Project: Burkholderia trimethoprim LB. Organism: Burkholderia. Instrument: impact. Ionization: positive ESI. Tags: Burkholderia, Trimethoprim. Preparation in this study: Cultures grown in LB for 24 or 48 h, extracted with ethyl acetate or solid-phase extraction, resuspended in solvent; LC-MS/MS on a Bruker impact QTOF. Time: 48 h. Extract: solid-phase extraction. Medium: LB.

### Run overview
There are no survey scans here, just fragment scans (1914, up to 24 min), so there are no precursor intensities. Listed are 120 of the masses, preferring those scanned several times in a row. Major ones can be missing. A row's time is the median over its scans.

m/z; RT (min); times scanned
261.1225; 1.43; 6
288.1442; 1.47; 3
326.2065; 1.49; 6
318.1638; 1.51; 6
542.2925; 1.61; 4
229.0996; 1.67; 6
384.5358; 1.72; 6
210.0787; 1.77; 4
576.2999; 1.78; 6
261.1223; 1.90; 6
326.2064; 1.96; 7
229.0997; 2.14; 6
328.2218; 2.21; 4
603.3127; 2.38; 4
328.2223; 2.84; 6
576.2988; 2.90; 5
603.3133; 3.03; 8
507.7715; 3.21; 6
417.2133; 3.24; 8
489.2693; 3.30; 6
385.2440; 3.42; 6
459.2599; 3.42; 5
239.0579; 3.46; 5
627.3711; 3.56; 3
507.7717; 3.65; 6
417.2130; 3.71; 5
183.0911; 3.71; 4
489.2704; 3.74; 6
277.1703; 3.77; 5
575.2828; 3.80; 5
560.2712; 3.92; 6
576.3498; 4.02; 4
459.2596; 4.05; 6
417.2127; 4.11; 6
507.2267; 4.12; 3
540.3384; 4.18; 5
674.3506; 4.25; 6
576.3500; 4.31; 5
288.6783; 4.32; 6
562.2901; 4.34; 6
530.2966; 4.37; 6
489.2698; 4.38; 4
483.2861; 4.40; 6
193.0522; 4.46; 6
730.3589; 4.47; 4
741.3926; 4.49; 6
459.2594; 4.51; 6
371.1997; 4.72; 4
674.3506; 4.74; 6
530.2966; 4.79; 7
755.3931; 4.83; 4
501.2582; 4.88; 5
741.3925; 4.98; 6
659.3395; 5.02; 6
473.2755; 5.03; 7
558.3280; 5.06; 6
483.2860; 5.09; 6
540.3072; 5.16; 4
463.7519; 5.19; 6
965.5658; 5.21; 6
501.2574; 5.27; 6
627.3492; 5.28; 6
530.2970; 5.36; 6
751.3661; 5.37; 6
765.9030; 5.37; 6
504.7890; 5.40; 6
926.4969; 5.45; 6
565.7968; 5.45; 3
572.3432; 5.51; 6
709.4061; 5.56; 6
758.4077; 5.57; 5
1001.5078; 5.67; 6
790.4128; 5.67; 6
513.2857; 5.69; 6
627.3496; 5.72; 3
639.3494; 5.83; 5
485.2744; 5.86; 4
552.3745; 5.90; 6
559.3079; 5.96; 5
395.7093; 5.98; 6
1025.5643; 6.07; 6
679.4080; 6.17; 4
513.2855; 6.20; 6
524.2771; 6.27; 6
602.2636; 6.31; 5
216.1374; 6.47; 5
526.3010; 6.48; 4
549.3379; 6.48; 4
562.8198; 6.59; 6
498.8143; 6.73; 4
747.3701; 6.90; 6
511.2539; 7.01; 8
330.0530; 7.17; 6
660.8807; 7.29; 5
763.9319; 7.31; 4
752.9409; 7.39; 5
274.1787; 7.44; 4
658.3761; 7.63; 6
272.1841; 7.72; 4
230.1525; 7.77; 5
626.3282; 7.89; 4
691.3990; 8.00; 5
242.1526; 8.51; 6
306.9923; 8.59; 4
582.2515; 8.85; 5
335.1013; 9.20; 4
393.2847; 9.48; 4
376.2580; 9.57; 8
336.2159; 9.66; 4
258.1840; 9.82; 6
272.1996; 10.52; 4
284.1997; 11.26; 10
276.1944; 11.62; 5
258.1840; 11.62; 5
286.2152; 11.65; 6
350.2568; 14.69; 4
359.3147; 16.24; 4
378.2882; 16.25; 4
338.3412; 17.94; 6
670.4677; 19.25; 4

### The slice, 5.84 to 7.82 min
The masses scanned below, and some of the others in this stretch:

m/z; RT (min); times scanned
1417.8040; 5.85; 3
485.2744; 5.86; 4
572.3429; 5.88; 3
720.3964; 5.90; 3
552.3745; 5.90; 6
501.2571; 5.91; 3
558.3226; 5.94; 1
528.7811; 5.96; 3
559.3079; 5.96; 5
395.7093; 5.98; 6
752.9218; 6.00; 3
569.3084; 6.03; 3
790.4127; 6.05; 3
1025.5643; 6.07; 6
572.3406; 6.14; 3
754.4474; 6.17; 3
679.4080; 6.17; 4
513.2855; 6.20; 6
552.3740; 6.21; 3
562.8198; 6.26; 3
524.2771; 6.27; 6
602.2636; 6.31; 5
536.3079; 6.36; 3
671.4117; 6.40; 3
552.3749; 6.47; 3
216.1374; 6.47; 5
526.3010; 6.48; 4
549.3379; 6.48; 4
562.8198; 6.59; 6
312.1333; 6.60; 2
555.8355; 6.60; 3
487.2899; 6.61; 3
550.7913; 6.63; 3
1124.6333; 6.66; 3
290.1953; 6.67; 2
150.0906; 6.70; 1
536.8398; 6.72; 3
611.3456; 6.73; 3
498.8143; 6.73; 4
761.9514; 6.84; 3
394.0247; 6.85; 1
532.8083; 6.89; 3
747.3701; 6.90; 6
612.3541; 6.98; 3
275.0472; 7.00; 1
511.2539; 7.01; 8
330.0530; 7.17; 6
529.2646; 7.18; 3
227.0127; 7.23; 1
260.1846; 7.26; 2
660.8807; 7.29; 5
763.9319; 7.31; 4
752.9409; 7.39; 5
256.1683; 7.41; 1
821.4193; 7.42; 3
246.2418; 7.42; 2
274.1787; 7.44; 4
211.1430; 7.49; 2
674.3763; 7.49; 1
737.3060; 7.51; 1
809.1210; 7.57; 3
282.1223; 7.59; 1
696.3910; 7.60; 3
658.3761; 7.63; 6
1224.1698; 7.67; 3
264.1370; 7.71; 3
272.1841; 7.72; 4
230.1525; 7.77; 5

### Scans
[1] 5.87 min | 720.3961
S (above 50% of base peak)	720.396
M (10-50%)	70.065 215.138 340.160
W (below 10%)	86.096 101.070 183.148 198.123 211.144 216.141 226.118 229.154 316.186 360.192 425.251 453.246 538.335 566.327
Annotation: Low-mass fragments fit 101.070 C4H9N2O+, 86.096 C5H12N+, 70.065 C4H8N+.

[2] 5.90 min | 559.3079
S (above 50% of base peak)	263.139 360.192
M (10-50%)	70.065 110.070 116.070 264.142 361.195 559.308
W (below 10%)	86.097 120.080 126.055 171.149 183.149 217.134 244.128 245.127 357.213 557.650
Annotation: Low-mass fragments fit 171.149 C9H19N2O+, 120.080 C8H10N+, 116.070 C5H10NO2+, 110.070 C5H8N3+, 70.065 C4H8N+.

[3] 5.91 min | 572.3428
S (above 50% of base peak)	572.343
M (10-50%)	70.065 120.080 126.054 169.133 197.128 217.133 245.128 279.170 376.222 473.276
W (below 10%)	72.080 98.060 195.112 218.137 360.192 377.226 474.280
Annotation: [M+H]+ of C30H45N5O6; a weak lead is CC(C)CC(NC(=O)C(Cc1ccccc1)NC(=O)C1CCCN1C(=O)C1CCCN1C(=O)C(N)C(C)C)C(=O)O or something close to it.

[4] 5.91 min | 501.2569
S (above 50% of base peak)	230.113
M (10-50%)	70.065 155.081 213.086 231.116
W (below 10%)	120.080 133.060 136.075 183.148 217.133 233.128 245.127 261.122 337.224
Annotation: Formula candidates: C27H37N2O7+, score 0.28. Low-mass fragments fit 70.065 C4H8N+.

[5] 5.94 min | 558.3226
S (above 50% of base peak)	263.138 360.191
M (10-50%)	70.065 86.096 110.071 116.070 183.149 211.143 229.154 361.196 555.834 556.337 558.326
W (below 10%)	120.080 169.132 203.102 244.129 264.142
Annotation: [M+H]+ of C29H43N5O6; a weak lead is CC(C)C(N)C(=O)NC(C(=O)N1CCCC1C(=O)N1CCCC1C(=O)NC(Cc1ccccc1)C(=O)O)C(C)C or something close to it. This scan alone may not settle the call.

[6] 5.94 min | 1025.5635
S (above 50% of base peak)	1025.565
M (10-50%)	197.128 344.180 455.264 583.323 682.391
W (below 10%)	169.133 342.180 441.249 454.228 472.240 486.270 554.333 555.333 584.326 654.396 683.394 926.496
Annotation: Assigned ions: 197.128 C10H17N2O2+, 169.133 C9H17N2O+. Ion formula probably C50H77N10O13+.

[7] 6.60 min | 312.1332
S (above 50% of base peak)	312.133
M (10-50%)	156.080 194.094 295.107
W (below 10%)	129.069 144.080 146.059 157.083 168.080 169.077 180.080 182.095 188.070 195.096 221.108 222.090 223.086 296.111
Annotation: The ion is C17H18N3O3+.

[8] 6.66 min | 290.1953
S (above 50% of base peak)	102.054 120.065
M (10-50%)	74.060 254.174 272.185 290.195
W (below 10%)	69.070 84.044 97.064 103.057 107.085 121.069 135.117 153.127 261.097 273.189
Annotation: Likely formula C14H27NO5 ([M+H]+, ion C14H28NO5+). Class: Carboxylic acids and derivatives.
Ranked candidates for C14H27NO5 [M+H]+: 3-hydroxydecanoyl homoserine, CCCCCCCC(O)CC(=O)NC(CCO)C(=O)O (in silico) 0.12 | not listed 0.88

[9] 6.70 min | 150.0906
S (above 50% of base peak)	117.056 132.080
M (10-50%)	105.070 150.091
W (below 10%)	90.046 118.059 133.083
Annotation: Likely formula C9H11NO ([M+H]+, ion C9H12NO+).
Ranked candidates for C9H11NO [M+H]+: Cathinone, CC(N)C(=O)c1ccccc1 0.37 | 2-amino-1-(4-methylphenyl)ethanone, Cc1ccc(C(=O)CN)cc1 0.05 | 2-(methylamino)-1-phenylethanone, CNCC(=O)c1ccccc1 0.04 | not listed 0.54

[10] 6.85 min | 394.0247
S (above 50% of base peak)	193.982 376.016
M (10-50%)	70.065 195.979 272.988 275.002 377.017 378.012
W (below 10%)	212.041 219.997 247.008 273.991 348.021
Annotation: Formula candidates: C16H13ClN3O5S+, score 0.43. Precursor loses H2O to 376.016. Low-mass fragments fit 70.065 C4H8N+.

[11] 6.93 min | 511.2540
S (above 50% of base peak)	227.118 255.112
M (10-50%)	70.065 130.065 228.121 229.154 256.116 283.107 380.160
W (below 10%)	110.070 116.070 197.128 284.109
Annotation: Assigned ions: 283.107 C16H15N2O3+, 255.112 C15H15N2O2+, 229.154 C11H21N2O3+, 227.118 C14H15N2O+, 130.065 C9H8N+, 70.065 C4H8N+. Likely formula C27H34N4O6 ([M+H]+, ion C27H35N4O6+).

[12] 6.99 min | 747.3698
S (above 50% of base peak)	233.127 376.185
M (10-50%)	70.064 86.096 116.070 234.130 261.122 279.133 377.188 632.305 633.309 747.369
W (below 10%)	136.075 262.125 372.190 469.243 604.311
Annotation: Likely formula C39H50N6O9 ([M+H]+, ion C39H51N6O9+).
Ranked candidates for C39H50N6O9 [M+H]+: CC(C)CC(NC(=O)C(Cc1ccccc1)NC(=O)C1CCC(=O)N1)C(=O)N1CCCC1C(=O)NC(Cc1ccc(O)cc1)C(=O)N1CCCC1C(=O)O (in silico) 0.16 | not listed 0.84

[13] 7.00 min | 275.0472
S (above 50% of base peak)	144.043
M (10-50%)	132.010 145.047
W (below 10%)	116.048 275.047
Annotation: Likely formula C13H10N2O3S ([M+H]+, ion C13H11N2O3S+).
Ranked candidates for C13H10N2O3S [M+H]+: Indolokine A4, O=C(C1=NC(C(=O)O)CS1)c1c[nH]c2ccccc12 0.15 | not listed 0.85

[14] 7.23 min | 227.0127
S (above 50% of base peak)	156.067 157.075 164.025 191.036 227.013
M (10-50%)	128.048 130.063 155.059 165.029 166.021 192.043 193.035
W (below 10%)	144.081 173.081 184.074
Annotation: Likely formula C10H8Cl2N2 ([M+H]+, ion C10H9Cl2N2+).
Ranked candidates for C10H8Cl2N2 [M+H]+: aminopyrrolnitrin, Nc1c(Cl)cccc1-c1c[nH]cc1Cl 0.44 | not listed 0.56

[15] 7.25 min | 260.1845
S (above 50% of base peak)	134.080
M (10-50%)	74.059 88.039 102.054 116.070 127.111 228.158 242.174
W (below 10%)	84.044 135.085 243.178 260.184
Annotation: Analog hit: Thr-C8:0 | CCCCCCCC(=O)NC(C(=O)O)C(C)O | [M+H]+ | delta +14.0157 | +CH2. Likely C13H25NO4, observed as [M+H]+. The formula is firmer than the structure.

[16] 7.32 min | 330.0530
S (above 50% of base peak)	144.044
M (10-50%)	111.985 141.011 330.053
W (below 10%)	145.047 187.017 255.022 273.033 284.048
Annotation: Fragment formulas: 144.044 C9H6NO+, 141.011 C5H5N2OS+, 111.985 C4H2NOS+. The ion is C15H12N3O4S+.

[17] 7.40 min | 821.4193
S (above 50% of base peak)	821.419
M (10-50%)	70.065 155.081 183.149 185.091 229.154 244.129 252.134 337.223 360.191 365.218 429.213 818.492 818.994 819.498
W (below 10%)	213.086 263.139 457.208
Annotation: Fragments: 183.149 C10H19N2O+, 70.065 C4H8N+. Ion formula probably C41H57N8O10+.

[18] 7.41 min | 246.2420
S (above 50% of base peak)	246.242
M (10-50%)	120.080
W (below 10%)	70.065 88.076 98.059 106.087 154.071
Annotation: The ion is C14H32NO2+.

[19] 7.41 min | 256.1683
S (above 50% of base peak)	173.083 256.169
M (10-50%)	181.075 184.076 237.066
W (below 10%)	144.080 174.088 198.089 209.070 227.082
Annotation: The ion is C17H22NO+. Class: Quinolines and derivatives.

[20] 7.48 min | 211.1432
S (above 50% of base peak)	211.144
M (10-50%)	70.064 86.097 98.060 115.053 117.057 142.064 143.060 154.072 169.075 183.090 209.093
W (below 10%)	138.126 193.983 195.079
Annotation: Fragment formulas: 115.053 C9H7+, 98.060 C5H8NO+, 86.097 C5H12N+, 70.064 C4H8N+. Likely formula C11H18N2O2 ([M+H]+, ion C11H19N2O2+).

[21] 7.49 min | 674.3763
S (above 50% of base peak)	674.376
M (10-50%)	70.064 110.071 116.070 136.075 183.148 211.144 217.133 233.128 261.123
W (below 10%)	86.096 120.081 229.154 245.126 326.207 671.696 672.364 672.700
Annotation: Low-mass fragments fit 136.075 C8H10NO+, 120.081 C8H10N+, 116.070 C5H10NO2+, 86.096 C5H12N+, 70.064 C4H8N+.

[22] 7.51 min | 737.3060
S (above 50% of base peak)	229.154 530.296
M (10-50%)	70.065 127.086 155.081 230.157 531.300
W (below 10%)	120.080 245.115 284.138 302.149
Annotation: Assigned product ions: 229.154 C11H21N2O3+, 155.081 C7H11N2O2+. Level 4: C27H53N4O17S+.

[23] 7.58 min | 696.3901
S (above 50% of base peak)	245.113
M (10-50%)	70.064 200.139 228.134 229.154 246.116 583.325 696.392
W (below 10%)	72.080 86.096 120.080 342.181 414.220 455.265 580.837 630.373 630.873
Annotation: Ion formula probably C32H54N7O10+. This scan alone may not settle the call.

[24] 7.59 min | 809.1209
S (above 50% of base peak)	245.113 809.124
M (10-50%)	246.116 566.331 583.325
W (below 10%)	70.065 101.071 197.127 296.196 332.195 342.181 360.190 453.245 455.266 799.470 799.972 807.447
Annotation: Low-mass fragments fit 101.071 C4H9N2O+, 70.065 C4H8N+.

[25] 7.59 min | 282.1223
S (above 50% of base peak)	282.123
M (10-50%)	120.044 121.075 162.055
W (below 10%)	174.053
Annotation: Likely formula C16H15N3O2 ([M+H]+, ion C16H16N3O2+).

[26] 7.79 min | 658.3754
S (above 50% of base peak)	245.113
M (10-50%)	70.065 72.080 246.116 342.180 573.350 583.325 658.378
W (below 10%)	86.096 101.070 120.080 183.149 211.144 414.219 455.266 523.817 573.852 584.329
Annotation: Low-mass fragments fit 120.080 C8H10N+, 101.070 C4H9N2O+, 86.096 C5H12N+, 72.080 C4H10N+, 70.065 C4H8N+.

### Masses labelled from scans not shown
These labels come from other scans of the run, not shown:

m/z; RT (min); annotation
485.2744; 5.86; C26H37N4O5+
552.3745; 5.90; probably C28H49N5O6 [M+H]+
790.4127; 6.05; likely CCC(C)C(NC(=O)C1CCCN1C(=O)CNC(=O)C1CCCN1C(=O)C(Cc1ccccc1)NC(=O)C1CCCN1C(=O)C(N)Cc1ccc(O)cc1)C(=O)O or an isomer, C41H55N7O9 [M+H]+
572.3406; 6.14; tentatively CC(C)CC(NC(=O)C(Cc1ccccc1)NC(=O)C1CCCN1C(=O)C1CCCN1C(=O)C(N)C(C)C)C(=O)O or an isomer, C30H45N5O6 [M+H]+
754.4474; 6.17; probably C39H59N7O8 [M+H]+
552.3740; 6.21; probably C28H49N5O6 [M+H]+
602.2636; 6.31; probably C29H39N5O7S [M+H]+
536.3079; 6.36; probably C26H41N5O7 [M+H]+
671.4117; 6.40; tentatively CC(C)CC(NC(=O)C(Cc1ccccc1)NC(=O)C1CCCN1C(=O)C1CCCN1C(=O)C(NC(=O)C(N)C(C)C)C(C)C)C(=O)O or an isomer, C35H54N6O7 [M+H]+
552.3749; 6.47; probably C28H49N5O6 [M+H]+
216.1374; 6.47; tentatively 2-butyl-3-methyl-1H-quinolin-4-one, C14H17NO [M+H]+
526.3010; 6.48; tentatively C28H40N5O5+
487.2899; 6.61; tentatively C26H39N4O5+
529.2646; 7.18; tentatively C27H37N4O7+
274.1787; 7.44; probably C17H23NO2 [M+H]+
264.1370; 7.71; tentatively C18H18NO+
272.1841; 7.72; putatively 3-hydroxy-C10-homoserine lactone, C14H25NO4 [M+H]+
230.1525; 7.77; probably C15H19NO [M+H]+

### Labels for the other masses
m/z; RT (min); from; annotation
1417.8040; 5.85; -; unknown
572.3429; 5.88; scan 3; tentatively CC(C)CC(NC(=O)C(Cc1ccccc1)NC(=O)C1CCCN1C(=O)C1CCCN1C(=O)C(N)C(C)C)C(=O)O or an isomer, C30H45N5O6 [M+H]+
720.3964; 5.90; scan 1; unknown
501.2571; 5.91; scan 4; unknown
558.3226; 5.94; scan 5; tentatively CC(C)C(N)C(=O)NC(C(=O)N1CCCC1C(=O)N1CCCC1C(=O)NC(Cc1ccccc1)C(=O)O)C(C)C or an isomer, C29H43N5O6 [M+H]+
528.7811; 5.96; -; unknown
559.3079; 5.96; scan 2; unknown
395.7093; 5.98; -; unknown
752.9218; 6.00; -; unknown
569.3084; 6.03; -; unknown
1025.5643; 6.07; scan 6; tentatively C50H77N10O13+
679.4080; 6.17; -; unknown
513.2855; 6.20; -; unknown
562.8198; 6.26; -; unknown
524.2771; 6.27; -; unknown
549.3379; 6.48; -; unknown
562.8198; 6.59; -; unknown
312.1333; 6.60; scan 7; C17H18N3O3+
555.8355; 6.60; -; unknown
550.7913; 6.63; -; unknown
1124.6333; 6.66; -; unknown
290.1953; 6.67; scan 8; probably C14H27NO5 [M+H]+
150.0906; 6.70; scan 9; probably C9H11NO [M+H]+
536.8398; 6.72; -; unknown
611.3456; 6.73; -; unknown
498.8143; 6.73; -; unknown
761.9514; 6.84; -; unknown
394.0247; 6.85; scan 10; unknown
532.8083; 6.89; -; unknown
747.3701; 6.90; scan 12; probably C39H50N6O9 [M+H]+
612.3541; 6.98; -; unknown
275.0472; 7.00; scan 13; probably C13H10N2O3S [M+H]+
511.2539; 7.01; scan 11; probably C27H34N4O6 [M+H]+
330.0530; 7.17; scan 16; C15H12N3O4S+
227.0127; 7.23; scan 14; probably C10H8Cl2N2 [M+H]+
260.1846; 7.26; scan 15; probably C13H25NO4 [M+H]+
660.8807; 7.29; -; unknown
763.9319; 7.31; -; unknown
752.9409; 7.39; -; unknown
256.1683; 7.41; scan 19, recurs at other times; C17H22NO+ (perhaps background, or a peak's tail)
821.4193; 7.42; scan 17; tentatively C41H57N8O10+
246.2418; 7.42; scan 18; probably C14H32NO2+
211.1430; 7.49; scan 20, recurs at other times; probably C11H18N2O2 [M+H]+ (perhaps background, or a peak's tail)
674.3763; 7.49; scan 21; unknown
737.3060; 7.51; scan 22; C27H53N4O17S+
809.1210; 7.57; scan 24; unknown
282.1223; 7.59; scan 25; probably C16H15N3O2 [M+H]+
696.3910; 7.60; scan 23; tentatively C32H54N7O10+
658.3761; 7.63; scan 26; unknown
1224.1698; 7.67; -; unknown